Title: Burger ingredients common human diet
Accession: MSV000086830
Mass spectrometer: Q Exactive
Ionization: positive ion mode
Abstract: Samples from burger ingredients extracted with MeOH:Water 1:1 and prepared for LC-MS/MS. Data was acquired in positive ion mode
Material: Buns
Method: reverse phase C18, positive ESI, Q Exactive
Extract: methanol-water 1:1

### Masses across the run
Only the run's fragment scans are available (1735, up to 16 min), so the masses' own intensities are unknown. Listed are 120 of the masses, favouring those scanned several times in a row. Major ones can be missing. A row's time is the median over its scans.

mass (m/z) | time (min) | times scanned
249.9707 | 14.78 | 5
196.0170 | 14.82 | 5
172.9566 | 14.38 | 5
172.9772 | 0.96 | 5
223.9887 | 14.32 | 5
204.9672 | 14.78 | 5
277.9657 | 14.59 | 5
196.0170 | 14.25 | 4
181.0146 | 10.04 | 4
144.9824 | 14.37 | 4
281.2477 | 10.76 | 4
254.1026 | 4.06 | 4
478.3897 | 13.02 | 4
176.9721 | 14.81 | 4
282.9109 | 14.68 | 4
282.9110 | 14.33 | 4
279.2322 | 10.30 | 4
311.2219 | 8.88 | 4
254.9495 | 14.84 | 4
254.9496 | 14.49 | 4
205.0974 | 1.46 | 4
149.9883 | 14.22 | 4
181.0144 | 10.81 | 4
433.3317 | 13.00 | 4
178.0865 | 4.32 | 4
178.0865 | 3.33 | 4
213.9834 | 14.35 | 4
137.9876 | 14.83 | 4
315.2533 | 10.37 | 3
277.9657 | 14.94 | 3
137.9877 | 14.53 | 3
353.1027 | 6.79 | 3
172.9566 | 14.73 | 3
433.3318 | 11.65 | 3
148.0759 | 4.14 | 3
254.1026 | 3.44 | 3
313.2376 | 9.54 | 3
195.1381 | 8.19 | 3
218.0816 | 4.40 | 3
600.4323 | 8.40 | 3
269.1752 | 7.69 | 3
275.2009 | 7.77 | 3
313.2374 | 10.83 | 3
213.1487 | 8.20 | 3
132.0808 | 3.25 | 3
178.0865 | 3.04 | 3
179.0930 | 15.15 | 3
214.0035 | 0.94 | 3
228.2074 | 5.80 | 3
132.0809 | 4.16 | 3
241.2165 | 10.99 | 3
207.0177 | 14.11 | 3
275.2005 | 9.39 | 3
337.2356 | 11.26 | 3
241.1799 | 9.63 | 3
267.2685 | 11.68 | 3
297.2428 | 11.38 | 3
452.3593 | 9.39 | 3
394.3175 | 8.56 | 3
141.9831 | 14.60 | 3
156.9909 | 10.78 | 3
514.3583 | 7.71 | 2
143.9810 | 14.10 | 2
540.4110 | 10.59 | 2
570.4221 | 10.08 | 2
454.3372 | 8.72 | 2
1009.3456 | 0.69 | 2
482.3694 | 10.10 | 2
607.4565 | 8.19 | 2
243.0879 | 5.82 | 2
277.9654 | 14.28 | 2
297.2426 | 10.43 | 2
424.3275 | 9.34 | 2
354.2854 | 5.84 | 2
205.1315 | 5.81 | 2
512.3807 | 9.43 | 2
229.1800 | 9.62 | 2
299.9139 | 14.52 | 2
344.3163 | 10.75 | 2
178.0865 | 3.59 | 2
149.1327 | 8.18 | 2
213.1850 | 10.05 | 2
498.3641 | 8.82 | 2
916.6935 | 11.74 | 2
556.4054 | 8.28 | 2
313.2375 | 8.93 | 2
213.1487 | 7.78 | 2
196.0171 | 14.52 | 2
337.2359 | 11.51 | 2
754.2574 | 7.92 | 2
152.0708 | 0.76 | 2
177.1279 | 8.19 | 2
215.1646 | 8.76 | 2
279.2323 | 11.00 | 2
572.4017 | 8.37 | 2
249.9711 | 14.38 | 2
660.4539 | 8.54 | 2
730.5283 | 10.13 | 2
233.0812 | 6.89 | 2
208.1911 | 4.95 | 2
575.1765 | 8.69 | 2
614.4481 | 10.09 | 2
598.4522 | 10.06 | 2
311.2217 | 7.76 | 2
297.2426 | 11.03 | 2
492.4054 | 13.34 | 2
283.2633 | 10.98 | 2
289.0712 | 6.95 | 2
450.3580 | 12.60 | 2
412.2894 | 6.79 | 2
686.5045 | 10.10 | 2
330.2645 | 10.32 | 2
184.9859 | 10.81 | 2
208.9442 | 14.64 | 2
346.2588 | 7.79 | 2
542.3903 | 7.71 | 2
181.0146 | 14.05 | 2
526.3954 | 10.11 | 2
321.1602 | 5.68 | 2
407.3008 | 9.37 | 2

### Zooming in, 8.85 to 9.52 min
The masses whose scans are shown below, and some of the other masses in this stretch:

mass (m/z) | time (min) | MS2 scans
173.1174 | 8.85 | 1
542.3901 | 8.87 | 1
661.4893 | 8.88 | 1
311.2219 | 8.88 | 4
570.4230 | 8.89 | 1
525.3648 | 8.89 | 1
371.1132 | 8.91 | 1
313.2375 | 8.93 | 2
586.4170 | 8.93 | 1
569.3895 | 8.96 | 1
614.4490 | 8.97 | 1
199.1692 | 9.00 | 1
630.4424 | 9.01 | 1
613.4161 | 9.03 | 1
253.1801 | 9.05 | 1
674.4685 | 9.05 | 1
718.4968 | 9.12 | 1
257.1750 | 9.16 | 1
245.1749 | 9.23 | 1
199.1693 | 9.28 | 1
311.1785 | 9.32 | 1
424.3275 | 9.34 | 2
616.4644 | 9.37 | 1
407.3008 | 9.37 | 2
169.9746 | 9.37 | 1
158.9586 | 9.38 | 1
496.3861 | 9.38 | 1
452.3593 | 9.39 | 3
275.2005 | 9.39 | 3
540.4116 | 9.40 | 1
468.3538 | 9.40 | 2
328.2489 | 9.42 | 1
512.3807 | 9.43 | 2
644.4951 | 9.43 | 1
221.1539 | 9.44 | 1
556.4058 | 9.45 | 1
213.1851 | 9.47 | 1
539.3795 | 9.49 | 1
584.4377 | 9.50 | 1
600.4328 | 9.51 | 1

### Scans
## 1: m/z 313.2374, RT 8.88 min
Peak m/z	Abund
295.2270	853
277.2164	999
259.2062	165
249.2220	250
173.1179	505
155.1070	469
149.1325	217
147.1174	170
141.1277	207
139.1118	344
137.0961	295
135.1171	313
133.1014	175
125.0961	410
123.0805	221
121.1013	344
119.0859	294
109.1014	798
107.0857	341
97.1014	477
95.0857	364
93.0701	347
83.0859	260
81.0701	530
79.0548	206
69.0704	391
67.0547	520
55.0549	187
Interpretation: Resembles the [M+H]+ spectrum of FA 18:2;O (m/z 297.2424); the precursor differs by +O. Likely C18H32O4, observed as [M+H]+. Most simply an extra oxygen (hydroxylated or oxidized form), position undetermined. The scaffold is a hypothesis.
Fragment ions:
  m/z 295.2270 C18H31O3+ (loss of H2O)
  m/z 277.2164 C18H29O2+ (loss of 2 H2O)
  m/z 259.2062 C18H27O+ (loss of 3 H2O)
  m/z 155.1070 C9H15O2+ (loss of C9H18O2)
  m/z 149.1325 C11H17+ (loss of C7H16O4)
  m/z 147.1174 C11H15+
  m/z 139.1118 C9H15O+ (loss of C9H18O3)
  m/z 137.0961 C9H13O+ (loss of C9H20O3)
  m/z 135.1171 C10H15+ (loss of C8H18O4)
  m/z 133.1014 C10H13+
  m/z 125.0961 C8H13O+ (loss of C10H20O3)
  m/z 123.0805 C8H11O+ (loss of C10H22O3)
  m/z 121.1013 C9H13+ (loss of C9H20O4)
  m/z 119.0859 C9H11+
  m/z 109.1014 C8H13+
  m/z 107.0857 C8H11+
  m/z 97.1014 C7H13+
  m/z 95.0857 C7H11+
  m/z 93.0701 C7H9+
  m/z 83.0859 C6H11+
  m/z 81.0701 C6H9+
  m/z 79.0548 C6H7+
  m/z 69.0704 C5H9+
  m/z 67.0547 C5H7+
  m/z 55.0549 C4H7+

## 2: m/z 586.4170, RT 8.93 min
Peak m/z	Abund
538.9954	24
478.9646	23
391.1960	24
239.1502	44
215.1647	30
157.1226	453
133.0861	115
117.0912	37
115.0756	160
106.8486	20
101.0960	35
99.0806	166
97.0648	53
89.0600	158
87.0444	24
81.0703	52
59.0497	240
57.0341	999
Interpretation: Ion C28H60NO11+, likely [M+NH4]+ of C28H56O11; structure open. (p = 0.98).
Ranked candidates for C28H56O11 [M+NH4]+:
  C=CCOCC(C)OCC(C)OCC(C)OCC(C)OCC(C)OCCOCCOCCOCCOCCO (in silico) (0.16)
  none of these (0.84)
Fragment ions:
  m/z 239.1502 C10H23O6+
  m/z 157.1226 C9H17O2+
  m/z 133.0861 C6H13O3+
  m/z 115.0756 C6H11O2+
  m/z 99.0806 C6H11O+
  m/z 97.0648 C6H9O+
  m/z 89.0600 C4H9O2+
  m/z 81.0703 C6H9+
  m/z 59.0497 C3H7O+
  m/z 57.0341 C3H5O+

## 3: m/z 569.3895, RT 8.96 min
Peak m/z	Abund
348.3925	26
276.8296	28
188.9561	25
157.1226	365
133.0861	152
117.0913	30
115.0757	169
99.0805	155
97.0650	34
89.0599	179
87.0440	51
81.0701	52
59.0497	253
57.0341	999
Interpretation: Comes out with scan 2, and together they fit one molecule, C28H56O11, as [M+NH4]+ there and [M+H]+ here. So this ion is probably C28H57O11+.
Fragment ions:
  m/z 157.1226 C9H17O2+
  m/z 133.0861 C6H13O3+
  m/z 115.0757 C6H11O2+
  m/z 99.0805 C6H11O+
  m/z 89.0599 C4H9O2+
  m/z 87.0440 C4H7O2+
  m/z 81.0701 C6H9+
  m/z 59.0497 C3H7O+
  m/z 57.0341 C3H5O+

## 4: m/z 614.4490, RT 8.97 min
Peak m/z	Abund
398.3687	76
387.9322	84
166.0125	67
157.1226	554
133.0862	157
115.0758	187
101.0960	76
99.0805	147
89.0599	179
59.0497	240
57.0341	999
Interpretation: Ion C30H64NO11+, likely [M+NH4]+ of C30H60O11; structure open. (p = 0.95).
Ranked candidates for C30H60O11 [M+NH4]+:
  C=CCOCC(C)OCC(C)OCC(C)OCC(C)OCC(C)OCC(C)OCC(C)OCCOCCOCCO (in silico) (0.07)
  CC(O)COC(C)COC(C)COC(C)COC(C)COC(C)COC(C)COC(C)COC(C)COCC1CO1 (in silico) (0.03)
  none of these (0.90)
Fragment ions:
  m/z 157.1226 C9H17O2+
  m/z 133.0862 C6H13O3+
  m/z 115.0758 C6H11O2+
  m/z 101.0960 C6H13O+
  m/z 99.0805 C6H11O+
  m/z 89.0599 C4H9O2+
  m/z 59.0497 C3H7O+
  m/z 57.0341 C3H5O+

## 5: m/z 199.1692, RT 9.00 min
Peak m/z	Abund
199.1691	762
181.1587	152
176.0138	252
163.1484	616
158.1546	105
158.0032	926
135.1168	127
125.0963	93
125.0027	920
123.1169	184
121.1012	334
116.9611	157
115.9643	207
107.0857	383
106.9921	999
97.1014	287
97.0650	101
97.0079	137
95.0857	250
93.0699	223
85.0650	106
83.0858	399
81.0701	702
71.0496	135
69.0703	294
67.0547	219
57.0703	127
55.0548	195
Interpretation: Ion formula C12H23O2+; adduct and structure open. (p = 1.00).
Fragment ions:
  m/z 199.1691 C12H23O2+ precursor
  m/z 181.1587 C12H21O+ (loss of H2O)
  m/z 163.1484 C12H19+ (loss of 2 H2O)
  m/z 135.1168 C10H15+
  m/z 125.0963 C8H13O+ (loss of C4H10O)
  m/z 123.1169 C9H15+ (loss of C3H8O2)
  m/z 121.1012 C9H13+
  m/z 107.0857 C8H11+
  m/z 97.1014 C7H13+ (loss of C5H10O2)
  m/z 97.0650 C6H9O+ (loss of C6H14O)
  m/z 95.0857 C7H11+ (loss of C5H12O2)
  m/z 93.0699 C7H9+
  m/z 85.0650 C5H9O+ (loss of C7H14O)
  m/z 83.0858 C6H11+ (loss of C6H12O2)
  m/z 81.0701 C6H9+ (loss of C6H14O2)
  m/z 71.0496 C4H7O+ (loss of C8H16O)
  m/z 69.0703 C5H9+ (loss of C7H14O2)
  m/z 67.0547 C5H7+ (loss of C7H16O2)
  m/z 57.0703 C4H9+ (loss of C8H14O2)
  m/z 55.0548 C4H7+ (loss of C8H16O2)

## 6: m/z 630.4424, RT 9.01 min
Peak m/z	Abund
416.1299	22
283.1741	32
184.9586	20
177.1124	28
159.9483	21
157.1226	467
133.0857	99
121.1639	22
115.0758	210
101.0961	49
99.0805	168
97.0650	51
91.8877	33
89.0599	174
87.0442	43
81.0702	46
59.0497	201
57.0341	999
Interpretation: Ion C30H64NO12+, likely [M+NH4]+ of C30H60O12; structure open. (p = 0.97).
Ranked candidates for C30H60O12 [M+NH4]+:
  C=CCOCC(C)OCC(C)OCC(C)OCC(C)OCC(C)OCCOCCOCCOCCOCCOCCO (in silico) (0.17)
  none of these (0.83)
Fragment ions:
  m/z 157.1226 C9H17O2+
  m/z 133.0857 C6H13O3+
  m/z 115.0758 C6H11O2+
  m/z 101.0961 C6H13O+
  m/z 99.0805 C6H11O+
  m/z 97.0650 C6H9O+
  m/z 89.0599 C4H9O2+
  m/z 87.0442 C4H7O2+
  m/z 81.0702 C6H9+
  m/z 59.0497 C3H7O+
  m/z 57.0341 C3H5O+

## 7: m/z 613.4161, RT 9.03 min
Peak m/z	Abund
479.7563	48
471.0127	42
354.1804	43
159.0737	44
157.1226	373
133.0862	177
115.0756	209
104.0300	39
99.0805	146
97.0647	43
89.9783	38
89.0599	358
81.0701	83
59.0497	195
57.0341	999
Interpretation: Elutes with scan 6, and the two masses fit one molecule, C30H60O12, as [M+NH4]+ there and [M+H]+ here. So this ion is probably C30H61O12+.
Ranked candidates for C30H60O12 [M+H]+:
  C=CCOCC(C)OCC(C)OCC(C)OCC(C)OCC(C)OCCOCCOCCOCCOCCOCCO (in silico) (0.14)
  CC(O)COC(C)COC(C)COC(C)COC(C)COC(C)COC(C)COC(C)COC(C)COCCC(=O)O (0.04)
  none of these (0.82)
Fragment ions:
  m/z 157.1226 C9H17O2+
  m/z 133.0862 C6H13O3+
  m/z 115.0756 C6H11O2+
  m/z 99.0805 C6H11O+
  m/z 97.0647 C6H9O+
  m/z 89.0599 C4H9O2+
  m/z 81.0701 C6H9+
  m/z 59.0497 C3H7O+
  m/z 57.0341 C3H5O+

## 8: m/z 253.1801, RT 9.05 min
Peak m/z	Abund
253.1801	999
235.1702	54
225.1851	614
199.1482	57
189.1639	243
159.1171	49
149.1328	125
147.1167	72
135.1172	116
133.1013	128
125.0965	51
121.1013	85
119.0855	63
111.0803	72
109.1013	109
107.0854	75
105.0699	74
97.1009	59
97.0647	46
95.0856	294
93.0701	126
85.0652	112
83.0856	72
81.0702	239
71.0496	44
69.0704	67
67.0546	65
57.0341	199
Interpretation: Ion formula C15H25O3+; adduct and structure open. (p = 1.00).
Fragment ions:
  m/z 253.1801 C15H25O3+ precursor
  m/z 235.1702 C15H23O2+ (loss of H2O)
  m/z 225.1851 C14H25O2+ (loss of CO)
  m/z 199.1482 C15H19+ (loss of 3 H2O)
  m/z 189.1639 C14H21+ (loss of CH2O2 + H2O)
  m/z 159.1171 C12H15+
  m/z 149.1328 C11H17+ (loss of C4H8O3)
  m/z 147.1167 C11H15+ (loss of C4H10O3)
  m/z 135.1172 C10H15+ (loss of C5H10O3)
  m/z 133.1013 C10H13+ (loss of C5H12O3)
  m/z 125.0965 C8H13O+ (loss of C7H12O2)
  m/z 121.1013 C9H13+ (loss of C6H12O3)
  m/z 119.0855 C9H11+ (loss of C6H14O3)
  m/z 111.0803 C7H11O+ (loss of C8H14O2)
  m/z 109.1013 C8H13+ (loss of C7H12O3)
  m/z 107.0854 C8H11+ (loss of C7H14O3)
  m/z 105.0699 C8H9+ (loss of C7H16O3)
  m/z 97.1009 C7H13+ (loss of C8H12O3)
  m/z 97.0647 C6H9O+ (loss of C9H16O2)
  m/z 95.0856 C7H11+ (loss of C8H14O3)
  m/z 93.0701 C7H9+ (loss of C8H16O3)
  m/z 85.0652 C5H9O+ (loss of C10H16O2)
  m/z 83.0856 C6H11+ (loss of C9H14O3)
  m/z 81.0702 C6H9+ (loss of C9H16O3)
  m/z 71.0496 C4H7O+ (loss of C11H18O2)
  m/z 69.0704 C5H9+ (loss of C10H16O3)
  m/z 67.0546 C5H7+ (loss of C10H18O3)
  m/z 57.0341 C3H5O+ (loss of C12H20O2)

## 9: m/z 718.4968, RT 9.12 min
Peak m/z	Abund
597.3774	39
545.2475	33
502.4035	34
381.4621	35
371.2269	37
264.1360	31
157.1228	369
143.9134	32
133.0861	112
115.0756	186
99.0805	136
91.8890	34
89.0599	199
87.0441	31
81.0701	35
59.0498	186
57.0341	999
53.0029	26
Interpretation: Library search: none. Ranked ion formulas (unconfirmed): C34H72NO14+, score 0.19. Fragments with one fitting formula: 157.1228 C9H17O2+, 133.0861 C6H13O3+, 115.0756 C6H11O2+, 99.0805 C6H11O+, 89.0599 C4H9O2+, 59.0498 C3H7O+, 57.0341 C3H5O+. Often a marker: 89.0599 (polyethylene glycol unit); isomers are possible.

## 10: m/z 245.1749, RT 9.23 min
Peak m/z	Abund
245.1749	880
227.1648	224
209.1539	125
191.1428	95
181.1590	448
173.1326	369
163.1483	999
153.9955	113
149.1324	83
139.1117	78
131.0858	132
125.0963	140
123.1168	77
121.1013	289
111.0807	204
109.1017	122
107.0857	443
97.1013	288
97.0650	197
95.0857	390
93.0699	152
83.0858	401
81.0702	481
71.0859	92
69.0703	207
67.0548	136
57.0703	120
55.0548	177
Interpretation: Brassylic acid, C13H24O4, [M+H]+, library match (level 2). SMILES OC(=O)CCCCCCCCCCCC(=O)O The spectrum does not place double bonds or branches.
Fragment ions:
  m/z 245.1749 C13H25O4+ precursor
  m/z 227.1648 C13H23O3+ (loss of H2O)
  m/z 209.1539 C13H21O2+ (loss of 2 H2O)
  m/z 191.1428 C13H19O+ (loss of 3 H2O)
  m/z 181.1590 C12H21O+ (loss of CH2O2 + H2O)
  m/z 173.1326 C13H17+
  m/z 163.1483 C12H19+
  m/z 149.1324 C11H17+
  m/z 139.1117 C9H15O+ (loss of C4H10O3)
  m/z 131.0858 C10H11+
  m/z 125.0963 C8H13O+ (loss of C5H12O3)
  m/z 123.1168 C9H15+ (loss of C4H10O4)
  m/z 121.1013 C9H13+
  m/z 111.0807 C7H11O+ (loss of C6H14O3)
  m/z 109.1017 C8H13+ (loss of C5H12O4)
  m/z 107.0857 C8H11+
  m/z 97.1013 C7H13+ (loss of C6H12O4)
  m/z 97.0650 C6H9O+ (loss of C7H16O3)
  m/z 95.0857 C7H11+ (loss of C6H14O4)
  m/z 93.0699 C7H9+
  m/z 83.0858 C6H11+ (loss of C7H14O4)
  m/z 81.0702 C6H9+ (loss of C7H16O4)
  m/z 71.0859 C5H11+ (loss of C8H14O4)
  m/z 69.0703 C5H9+ (loss of C8H16O4)
  m/z 67.0548 C5H7+ (loss of C8H18O4)
  m/z 57.0703 C4H9+ (loss of C9H16O4)
  m/z 55.0548 C4H7+ (loss of C9H18O4)

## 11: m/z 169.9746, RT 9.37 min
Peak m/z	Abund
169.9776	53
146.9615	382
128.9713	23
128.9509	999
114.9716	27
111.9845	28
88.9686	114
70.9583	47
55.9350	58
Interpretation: Reads as inorganic or metal-containing ion. (p = 0.80)

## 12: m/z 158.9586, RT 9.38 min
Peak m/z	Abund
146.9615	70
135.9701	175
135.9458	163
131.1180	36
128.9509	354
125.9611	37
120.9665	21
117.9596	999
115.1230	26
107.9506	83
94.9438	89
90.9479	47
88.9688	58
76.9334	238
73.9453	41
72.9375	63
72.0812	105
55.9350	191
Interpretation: Reads as inorganic or metal-containing ion. (p = 0.80)

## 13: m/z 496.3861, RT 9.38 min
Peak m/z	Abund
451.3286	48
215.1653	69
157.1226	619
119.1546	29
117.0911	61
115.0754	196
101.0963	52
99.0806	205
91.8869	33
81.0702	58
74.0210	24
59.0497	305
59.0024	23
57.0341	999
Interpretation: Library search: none. Formula: undetermined. Fragments with one fitting formula: 157.1226 C9H17O2+, 117.0911 C6H13O2+, 115.0754 C6H11O2+, 101.0963 C6H13O+, 99.0806 C6H11O+, 81.0702 C6H9+, 59.0497 C3H7O+, 57.0341 C3H5O+.

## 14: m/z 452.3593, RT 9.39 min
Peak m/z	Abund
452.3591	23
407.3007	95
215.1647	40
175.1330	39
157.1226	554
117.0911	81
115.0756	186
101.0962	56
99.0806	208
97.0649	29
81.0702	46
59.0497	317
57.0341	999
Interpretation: Ion C23H50NO7+, likely [M+NH4]+ of C23H46O7; structure open. (p = 0.92).
Fragment ions:
  m/z 452.3591 C23H50NO7+ precursor
  m/z 407.3007 C21H43O7+ (loss of C2H7N)
  m/z 215.1647 C12H23O3+
  m/z 157.1226 C9H17O2+
  m/z 117.0911 C6H13O2+
  m/z 115.0756 C6H11O2+
  m/z 101.0962 C6H13O+
  m/z 99.0806 C6H11O+
  m/z 81.0702 C6H9+
  m/z 59.0497 C3H7O+
  m/z 57.0341 C3H5O+

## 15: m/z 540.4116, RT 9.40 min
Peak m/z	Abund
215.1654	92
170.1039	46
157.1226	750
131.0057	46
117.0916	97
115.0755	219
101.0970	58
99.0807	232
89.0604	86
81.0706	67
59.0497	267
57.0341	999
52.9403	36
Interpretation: Ion C27H58NO9+, likely [M+NH4]+ of C27H54O9; structure open. (p = 0.80).
Ranked candidates for C27H54O9 [M+NH4]+:
  C=CCOCC(C)OCC(C)OCC(C)OCC(C)OCC(C)OCC(C)OCC(C)OCC(C)O (in silico) (0.09)
  C=CCOC(C)COC(C)COC(C)COC(C)COC(C)COC(C)COC(C)COC(C)CO (in silico) (0.06)
  CCC(C)(C)C(=O)OCCCOCCCOCCCOCCCOCCCOCCCOCCCO (0.04)
  none of these (0.81)
Fragment ions:
  m/z 215.1654 C12H23O3+
  m/z 157.1226 C9H17O2+
  m/z 117.0916 C6H13O2+
  m/z 115.0755 C6H11O2+
  m/z 101.0970 C6H13O+
  m/z 99.0807 C6H11O+
  m/z 89.0604 C4H9O2+
  m/z 81.0706 C6H9+
  m/z 59.0497 C3H7O+
  m/z 57.0341 C3H5O+

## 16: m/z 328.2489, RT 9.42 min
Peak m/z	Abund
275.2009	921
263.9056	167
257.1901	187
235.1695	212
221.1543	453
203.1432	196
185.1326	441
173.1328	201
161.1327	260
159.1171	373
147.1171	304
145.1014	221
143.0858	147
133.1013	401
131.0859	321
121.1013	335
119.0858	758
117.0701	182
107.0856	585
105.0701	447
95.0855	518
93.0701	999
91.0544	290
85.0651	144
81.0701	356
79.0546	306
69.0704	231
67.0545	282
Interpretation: Ion C18H34NO4+, likely [M+NH4]+ of C18H30O4; structure open. (p = 0.91).
Fragment ions:
  m/z 275.2009 C18H27O2+ (loss of 2 H2O + NH3)
  m/z 257.1901 C18H25O+
  m/z 235.1695 C15H23O2+
  m/z 173.1328 C13H17+
  m/z 161.1327 C12H17+
  m/z 159.1171 C12H15+
  m/z 147.1171 C11H15+
  m/z 145.1014 C11H13+
  m/z 143.0858 C11H11+
  m/z 133.1013 C10H13+
  m/z 131.0859 C10H11+
  m/z 121.1013 C9H13+
  m/z 119.0858 C9H11+
  m/z 117.0701 C9H9+
  m/z 107.0856 C8H11+
  m/z 105.0701 C8H9+
  m/z 95.0855 C7H11+
  m/z 93.0701 C7H9+
  m/z 91.0544 C7H7+
  m/z 85.0651 C5H9O+
  m/z 81.0701 C6H9+
  m/z 79.0546 C6H7+
  m/z 69.0704 C5H9+
  m/z 67.0545 C5H7+

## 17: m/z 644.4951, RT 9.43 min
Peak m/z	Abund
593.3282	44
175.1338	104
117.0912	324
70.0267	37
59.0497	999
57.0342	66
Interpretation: Ion C32H70NO11+, likely [M+NH4]+ of C32H66O11; structure open. (p = 0.97).
Ranked candidates for C32H66O11 [M+NH4]+:
  CCOC(C)COC(C)COC(C)COC(C)COC(C)COC(C)COC(C)COC(C)COC(C)COC(C)CO (0.49)
  none of these (0.51)
Fragment ions:
  m/z 175.1338 C9H19O3+
  m/z 117.0912 C6H13O2+
  m/z 59.0497 C3H7O+
  m/z 57.0342 C3H5O+

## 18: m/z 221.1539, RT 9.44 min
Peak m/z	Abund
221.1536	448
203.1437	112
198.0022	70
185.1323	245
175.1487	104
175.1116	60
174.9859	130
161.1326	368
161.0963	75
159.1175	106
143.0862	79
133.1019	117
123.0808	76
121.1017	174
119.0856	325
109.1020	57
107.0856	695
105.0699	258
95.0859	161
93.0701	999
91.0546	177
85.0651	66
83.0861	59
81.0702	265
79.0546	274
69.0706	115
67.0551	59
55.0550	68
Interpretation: Ion formula C14H21O2+; adduct and structure open. (p = 1.00).
Fragment ions:
  m/z 221.1536 C14H21O2+ precursor
  m/z 203.1437 C14H19O+ (loss of H2O)
  m/z 185.1323 C14H17+ (loss of 2 H2O)
  m/z 175.1487 C13H19+ (loss of CH2O2)
  m/z 175.1116 C12H15O+ (loss of C2H6O)
  m/z 161.1326 C12H17+ (loss of C2H4O2)
  m/z 161.0963 C11H13O+ (loss of C3H8O)
  m/z 159.1175 C12H15+ (loss of C2H6O2)
  m/z 143.0862 C11H11+
  m/z 133.1019 C10H13+ (loss of C4H8O2)
  m/z 123.0808 C8H11O+ (loss of C6H10O)
  m/z 121.1017 C9H13+ (loss of C5H8O2)
  m/z 119.0856 C9H11+ (loss of C5H10O2)
  m/z 109.1020 C8H13+ (loss of C6H8O2)
  m/z 107.0856 C8H11+ (loss of C6H10O2)
  m/z 105.0699 C8H9+ (loss of C6H12O2)
  m/z 95.0859 C7H11+ (loss of C7H10O2)
  m/z 93.0701 C7H9+ (loss of C7H12O2)
  m/z 91.0546 C7H7+ (loss of C7H14O2)
  m/z 85.0651 C5H9O+ (loss of C9H12O)
  m/z 83.0861 C6H11+ (loss of C8H10O2)
  m/z 81.0702 C6H9+ (loss of C8H12O2)
  m/z 79.0546 C6H7+ (loss of C8H14O2)
  m/z 69.0706 C5H9+ (loss of C9H12O2)
  m/z 67.0551 C5H7+ (loss of C9H14O2)
  m/z 55.0550 C4H7+ (loss of C10H14O2)

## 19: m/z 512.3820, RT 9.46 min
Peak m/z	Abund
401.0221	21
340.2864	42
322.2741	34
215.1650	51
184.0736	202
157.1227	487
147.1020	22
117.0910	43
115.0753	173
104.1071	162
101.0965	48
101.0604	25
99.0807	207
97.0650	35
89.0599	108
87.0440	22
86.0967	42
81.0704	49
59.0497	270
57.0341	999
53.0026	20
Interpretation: Ion C25H54NO9+, likely [M+NH4]+ of C25H50O9; structure open. (p = 0.85).
Fragment ions:
  m/z 215.1650 C12H23O3+
  m/z 157.1227 C9H17O2+
  m/z 117.0910 C6H13O2+
  m/z 115.0753 C6H11O2+
  m/z 101.0965 C6H13O+
  m/z 99.0807 C6H11O+
  m/z 89.0599 C4H9O2+
  m/z 81.0704 C6H9+
  m/z 59.0497 C3H7O+
  m/z 57.0341 C3H5O+

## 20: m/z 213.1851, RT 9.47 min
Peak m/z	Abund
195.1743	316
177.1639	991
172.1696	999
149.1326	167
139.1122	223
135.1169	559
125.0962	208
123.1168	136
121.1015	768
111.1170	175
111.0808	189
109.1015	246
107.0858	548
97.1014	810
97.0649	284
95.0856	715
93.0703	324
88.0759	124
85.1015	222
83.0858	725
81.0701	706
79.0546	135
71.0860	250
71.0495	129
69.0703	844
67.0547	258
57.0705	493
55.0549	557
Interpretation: Ion formula C13H25O2+; adduct and structure open. (p = 1.00).
Ranked candidates:
  13-Hydroxytridecanoic acid, O=C(O)CCCCCCCCCCCCO as [M+H-H2O]+ (0.04)
  delta-Tridecalactone, CCCCCCCCC1CCCC(=O)O1 as [M+H]+ (0.04)
  8-hydroxytridecanoic acid, CCCCCC(O)CCCCCCC(=O)O as [M+H-H2O]+ (0.03)
  none of these (0.89)
Fragment ions:
  m/z 195.1743 C13H23O+ (loss of H2O)
  m/z 177.1639 C13H21+ (loss of 2 H2O)
  m/z 149.1326 C11H17+
  m/z 139.1122 C9H15O+ (loss of C4H10O)
  m/z 135.1169 C10H15+
  m/z 125.0962 C8H13O+ (loss of C5H12O)
  m/z 123.1168 C9H15+ (loss of C4H10O2)
  m/z 111.1170 C8H15+ (loss of C5H10O2)
  m/z 111.0808 C7H11O+ (loss of C6H14O)
  m/z 109.1015 C8H13+ (loss of C5H12O2)
  m/z 107.0858 C8H11+
  m/z 97.1014 C7H13+ (loss of C6H12O2)
  m/z 97.0649 C6H9O+ (loss of C7H16O)
  m/z 95.0856 C7H11+ (loss of C6H14O2)
  m/z 93.0703 C7H9+
  m/z 85.1015 C6H13+ (loss of C7H12O2)
  m/z 83.0858 C6H11+ (loss of C7H14O2)
  m/z 81.0701 C6H9+ (loss of C7H16O2)
  m/z 79.0546 C6H7+
  m/z 71.0860 C5H11+ (loss of C8H14O2)
  m/z 71.0495 C4H7O+ (loss of C9H18O)
  m/z 69.0703 C5H9+ (loss of C8H16O2)
  m/z 67.0547 C5H7+ (loss of C8H18O2)
  m/z 57.0705 C4H9+ (loss of C9H16O2)
  m/z 55.0549 C4H7+ (loss of C9H18O2)

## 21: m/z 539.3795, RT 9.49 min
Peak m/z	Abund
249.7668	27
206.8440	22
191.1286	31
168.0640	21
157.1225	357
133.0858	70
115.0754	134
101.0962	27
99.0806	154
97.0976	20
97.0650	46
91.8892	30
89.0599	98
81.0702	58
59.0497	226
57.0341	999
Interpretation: Ion formula probably C27H55O10+. (p = 0.89).
Ranked candidates for C27H54O10 [M+H]+:
  C=CCOCC(C)OCC(C)OCC(C)OCC(C)OCC(C)OCC(C)OCCOCCOCCO (in silico) (0.14)
  none of these (0.86)
Fragment ions:
  m/z 157.1225 C9H17O2+
  m/z 133.0858 C6H13O3+
  m/z 115.0754 C6H11O2+
  m/z 99.0806 C6H11O+
  m/z 97.0650 C6H9O+
  m/z 89.0599 C4H9O2+
  m/z 81.0702 C6H9+
  m/z 59.0497 C3H7O+
  m/z 57.0341 C3H5O+

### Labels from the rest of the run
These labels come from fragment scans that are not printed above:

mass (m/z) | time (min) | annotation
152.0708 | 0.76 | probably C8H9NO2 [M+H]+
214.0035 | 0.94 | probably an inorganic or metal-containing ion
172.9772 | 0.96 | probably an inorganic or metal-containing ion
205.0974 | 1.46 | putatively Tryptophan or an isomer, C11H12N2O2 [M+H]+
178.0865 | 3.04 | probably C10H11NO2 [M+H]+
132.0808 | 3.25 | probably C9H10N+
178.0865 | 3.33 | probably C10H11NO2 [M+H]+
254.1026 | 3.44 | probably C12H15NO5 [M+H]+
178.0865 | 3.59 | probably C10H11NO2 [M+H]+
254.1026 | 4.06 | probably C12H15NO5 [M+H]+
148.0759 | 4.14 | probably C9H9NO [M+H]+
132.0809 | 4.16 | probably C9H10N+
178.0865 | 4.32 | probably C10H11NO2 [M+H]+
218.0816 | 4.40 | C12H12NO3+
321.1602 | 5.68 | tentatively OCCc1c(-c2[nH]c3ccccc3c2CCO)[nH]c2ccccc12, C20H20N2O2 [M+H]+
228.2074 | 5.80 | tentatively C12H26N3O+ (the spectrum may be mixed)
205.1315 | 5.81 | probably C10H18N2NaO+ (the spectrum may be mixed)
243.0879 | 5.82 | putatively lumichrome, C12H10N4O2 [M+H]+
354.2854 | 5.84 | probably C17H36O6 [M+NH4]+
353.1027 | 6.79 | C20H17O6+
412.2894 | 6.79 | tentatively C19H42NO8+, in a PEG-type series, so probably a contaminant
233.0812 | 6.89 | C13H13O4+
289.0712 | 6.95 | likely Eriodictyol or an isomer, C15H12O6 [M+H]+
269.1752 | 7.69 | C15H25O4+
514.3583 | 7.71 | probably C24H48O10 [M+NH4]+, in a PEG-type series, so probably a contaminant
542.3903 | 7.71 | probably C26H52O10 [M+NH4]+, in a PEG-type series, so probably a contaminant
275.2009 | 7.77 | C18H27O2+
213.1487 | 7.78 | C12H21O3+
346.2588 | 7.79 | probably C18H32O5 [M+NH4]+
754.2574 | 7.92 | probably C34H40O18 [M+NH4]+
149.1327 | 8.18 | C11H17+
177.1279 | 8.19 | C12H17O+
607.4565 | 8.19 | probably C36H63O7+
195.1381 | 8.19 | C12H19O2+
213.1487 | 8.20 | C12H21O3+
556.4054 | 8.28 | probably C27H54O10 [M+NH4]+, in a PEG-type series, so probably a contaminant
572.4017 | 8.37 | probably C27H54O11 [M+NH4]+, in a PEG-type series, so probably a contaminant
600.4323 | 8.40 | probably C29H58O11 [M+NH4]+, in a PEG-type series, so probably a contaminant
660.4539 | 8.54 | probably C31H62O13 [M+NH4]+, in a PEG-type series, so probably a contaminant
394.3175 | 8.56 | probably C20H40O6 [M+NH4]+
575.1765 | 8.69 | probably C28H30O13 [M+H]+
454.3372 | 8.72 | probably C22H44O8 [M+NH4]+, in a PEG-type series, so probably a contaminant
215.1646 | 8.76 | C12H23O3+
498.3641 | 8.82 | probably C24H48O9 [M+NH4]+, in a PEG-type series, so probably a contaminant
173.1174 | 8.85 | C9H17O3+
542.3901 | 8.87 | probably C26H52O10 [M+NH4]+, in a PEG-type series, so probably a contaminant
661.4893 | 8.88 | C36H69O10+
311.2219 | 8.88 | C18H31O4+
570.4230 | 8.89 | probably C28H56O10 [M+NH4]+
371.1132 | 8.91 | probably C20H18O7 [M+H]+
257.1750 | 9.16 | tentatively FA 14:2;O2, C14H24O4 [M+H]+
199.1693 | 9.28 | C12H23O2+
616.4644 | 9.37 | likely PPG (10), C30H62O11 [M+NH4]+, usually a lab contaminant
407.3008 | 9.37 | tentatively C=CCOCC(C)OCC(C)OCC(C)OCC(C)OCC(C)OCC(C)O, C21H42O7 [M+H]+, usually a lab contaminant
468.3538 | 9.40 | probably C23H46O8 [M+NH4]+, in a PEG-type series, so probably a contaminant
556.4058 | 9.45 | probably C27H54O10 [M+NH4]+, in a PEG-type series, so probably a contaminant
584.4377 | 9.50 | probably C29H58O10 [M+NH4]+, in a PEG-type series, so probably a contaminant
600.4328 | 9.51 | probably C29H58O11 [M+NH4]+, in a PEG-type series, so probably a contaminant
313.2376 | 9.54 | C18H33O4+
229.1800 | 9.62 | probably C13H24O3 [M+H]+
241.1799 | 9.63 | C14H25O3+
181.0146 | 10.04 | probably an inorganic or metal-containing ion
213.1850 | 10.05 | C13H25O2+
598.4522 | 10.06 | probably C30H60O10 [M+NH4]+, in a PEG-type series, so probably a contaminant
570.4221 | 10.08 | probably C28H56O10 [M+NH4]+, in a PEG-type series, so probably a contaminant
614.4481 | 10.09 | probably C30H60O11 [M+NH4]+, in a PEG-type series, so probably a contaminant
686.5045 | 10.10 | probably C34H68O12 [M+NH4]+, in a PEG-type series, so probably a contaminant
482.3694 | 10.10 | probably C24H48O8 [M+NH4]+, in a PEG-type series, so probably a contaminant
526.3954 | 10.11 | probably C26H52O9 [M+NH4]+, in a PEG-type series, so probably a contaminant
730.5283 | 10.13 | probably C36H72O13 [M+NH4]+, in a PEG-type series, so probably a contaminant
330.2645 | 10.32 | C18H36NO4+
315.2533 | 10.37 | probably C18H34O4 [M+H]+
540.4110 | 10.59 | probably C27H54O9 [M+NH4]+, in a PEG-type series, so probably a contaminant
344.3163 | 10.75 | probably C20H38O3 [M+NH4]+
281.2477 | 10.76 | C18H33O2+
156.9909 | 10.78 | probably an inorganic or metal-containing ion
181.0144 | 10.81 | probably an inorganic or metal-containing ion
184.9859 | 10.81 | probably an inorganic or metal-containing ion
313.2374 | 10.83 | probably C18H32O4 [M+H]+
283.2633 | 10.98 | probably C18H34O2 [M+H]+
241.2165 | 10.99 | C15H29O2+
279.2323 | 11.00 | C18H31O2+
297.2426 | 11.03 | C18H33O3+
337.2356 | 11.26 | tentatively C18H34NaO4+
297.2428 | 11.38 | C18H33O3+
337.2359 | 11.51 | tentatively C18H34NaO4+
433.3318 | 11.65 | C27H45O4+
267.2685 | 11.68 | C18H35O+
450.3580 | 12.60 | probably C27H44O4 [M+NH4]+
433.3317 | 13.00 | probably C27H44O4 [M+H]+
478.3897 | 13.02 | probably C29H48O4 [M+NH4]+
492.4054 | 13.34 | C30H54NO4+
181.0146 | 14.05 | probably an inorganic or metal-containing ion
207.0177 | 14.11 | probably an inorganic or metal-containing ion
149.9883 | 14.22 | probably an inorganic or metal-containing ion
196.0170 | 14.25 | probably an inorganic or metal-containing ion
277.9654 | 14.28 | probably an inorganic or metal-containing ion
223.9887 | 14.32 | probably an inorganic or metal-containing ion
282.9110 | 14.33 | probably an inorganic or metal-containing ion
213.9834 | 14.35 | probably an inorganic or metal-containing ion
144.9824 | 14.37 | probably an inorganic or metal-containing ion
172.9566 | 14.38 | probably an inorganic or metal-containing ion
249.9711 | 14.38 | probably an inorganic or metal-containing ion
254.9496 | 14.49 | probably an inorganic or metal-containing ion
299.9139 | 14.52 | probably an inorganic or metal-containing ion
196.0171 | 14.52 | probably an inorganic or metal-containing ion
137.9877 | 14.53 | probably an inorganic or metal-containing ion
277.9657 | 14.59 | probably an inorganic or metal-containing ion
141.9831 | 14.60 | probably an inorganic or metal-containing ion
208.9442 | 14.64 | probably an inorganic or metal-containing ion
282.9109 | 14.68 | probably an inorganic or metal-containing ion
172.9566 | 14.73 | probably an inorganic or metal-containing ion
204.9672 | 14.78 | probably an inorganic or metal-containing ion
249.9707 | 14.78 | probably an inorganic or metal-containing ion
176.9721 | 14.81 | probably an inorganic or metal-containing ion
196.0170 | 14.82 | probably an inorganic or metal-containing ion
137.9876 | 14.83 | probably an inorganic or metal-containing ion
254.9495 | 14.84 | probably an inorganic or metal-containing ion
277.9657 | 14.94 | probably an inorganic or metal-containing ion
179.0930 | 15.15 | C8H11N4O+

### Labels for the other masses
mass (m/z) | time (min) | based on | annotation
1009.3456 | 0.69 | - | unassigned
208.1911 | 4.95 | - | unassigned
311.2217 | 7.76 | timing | probably [M+H-H2O]+ of the molecule that gives 346.2588 (C18H32O5)
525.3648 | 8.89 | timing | probably [M+H]+ of the molecule that gives 542.3901 (C26H52O10), in a PEG-type series, so probably a contaminant
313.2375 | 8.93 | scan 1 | probably C18H32O4 [M+H]+
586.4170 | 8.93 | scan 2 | probably C28H56O11 [M+NH4]+, in a PEG-type series, so probably a contaminant
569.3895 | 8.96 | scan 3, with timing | probably [M+H]+ of the molecule that gives 586.4170 (C28H56O11), in a PEG-type series, so probably a contaminant
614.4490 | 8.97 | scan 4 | probably C30H60O11 [M+NH4]+
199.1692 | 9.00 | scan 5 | C12H23O2+
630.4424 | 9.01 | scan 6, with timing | probably [M+NH4]+ of the molecule that gives 613.4161 (C30H60O12), in a PEG-type series, so probably a contaminant
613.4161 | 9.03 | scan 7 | probably C30H60O12 [M+H]+, in a PEG-type series, so probably a contaminant
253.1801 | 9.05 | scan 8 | C15H25O3+
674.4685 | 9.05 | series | probably an ethoxylated polymer, in a series 44.026 Da apart in neutral mass
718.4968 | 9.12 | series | probably an ethoxylated polymer, in a series 44.026 Da apart in neutral mass
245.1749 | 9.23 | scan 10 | putatively Brassylic acid or an isomer, C13H24O4 [M+H]+, usually a lab contaminant
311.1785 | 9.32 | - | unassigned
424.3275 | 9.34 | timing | probably [M+NH4]+ of the molecule that gives 407.3008 (tentatively C=CCOCC(C)OCC(C)OCC(C)OCC(C)OCC(C)OCC(C)O), usually a lab contaminant
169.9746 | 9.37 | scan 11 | probably an inorganic or metal-containing ion
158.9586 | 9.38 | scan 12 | probably an inorganic or metal-containing ion
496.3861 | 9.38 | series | probably an ethoxylated polymer, in a series 44.026 Da apart in neutral mass
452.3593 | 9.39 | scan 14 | probably C23H46O7 [M+NH4]+, in a PEG-type series, so probably a contaminant
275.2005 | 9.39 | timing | probably [M+H-2H2O]+ of the molecule that gives 328.2489 (C18H30O4)
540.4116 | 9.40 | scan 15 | probably C27H54O9 [M+NH4]+, in a PEG-type series, so probably a contaminant
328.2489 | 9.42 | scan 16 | probably C18H30O4 [M+NH4]+
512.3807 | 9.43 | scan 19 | probably C25H50O9 [M+NH4]+, in a PEG-type series, so probably a contaminant
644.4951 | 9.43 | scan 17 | probably C32H66O11 [M+NH4]+
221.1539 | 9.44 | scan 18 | C14H21O2+
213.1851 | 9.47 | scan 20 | C13H25O2+
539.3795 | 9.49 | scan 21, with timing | probably [M+H]+ of the molecule that gives 556.4058 (C27H54O10), in a PEG-type series, so probably a contaminant
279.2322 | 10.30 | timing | probably [M+H-2H2O]+ of the molecule that gives 315.2533 (C18H34O4)
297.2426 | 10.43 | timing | probably [M+H-H2O]+ of the molecule that gives 315.2533 (C18H34O4)
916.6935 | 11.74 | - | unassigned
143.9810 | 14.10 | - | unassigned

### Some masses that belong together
- At 7.79 min, 2 masses probably come from one molecule, C18H32O5: 346.2588 [M+NH4]+ and 311.2217 [M+H-H2O]+.
- At 8.87 min, 2 masses probably come from one molecule, C26H52O10, in a PEG-type series, so probably a contaminant: 542.3901 [M+NH4]+ and 525.3648 [M+H]+.
- At 8.93 min, 2 masses probably come from one molecule, C28H56O11, in a PEG-type series, so probably a contaminant: 586.4170 [M+NH4]+ and 569.3895 [M+H]+.
- At 9.03 min, 2 masses probably come from one molecule, C30H60O12, in a PEG-type series, so probably a contaminant: 613.4161 [M+H]+ and 630.4424 [M+NH4]+.
- At 9.37 min, 2 masses probably come from one molecule, tentatively C=CCOCC(C)OCC(C)OCC(C)OCC(C)OCC(C)OCC(C)O (C21H42O7), usually a lab contaminant: 407.3008 [M+H]+ and 424.3275 [M+NH4]+.
- At 9.42 min, 2 masses probably come from one molecule, C18H30O4: 328.2489 [M+NH4]+ and 275.2005 [M+H-2H2O]+.
- At 9.45 min, 2 masses probably come from one molecule, C27H54O10, in a PEG-type series, so probably a contaminant: 556.4058 [M+NH4]+ and 539.3795 [M+H]+.
- At 10.37 min, 3 masses probably come from one molecule, C18H34O4: 315.2533 [M+H]+, 297.2426 [M+H-H2O]+ and 279.2322 [M+H-2H2O]+.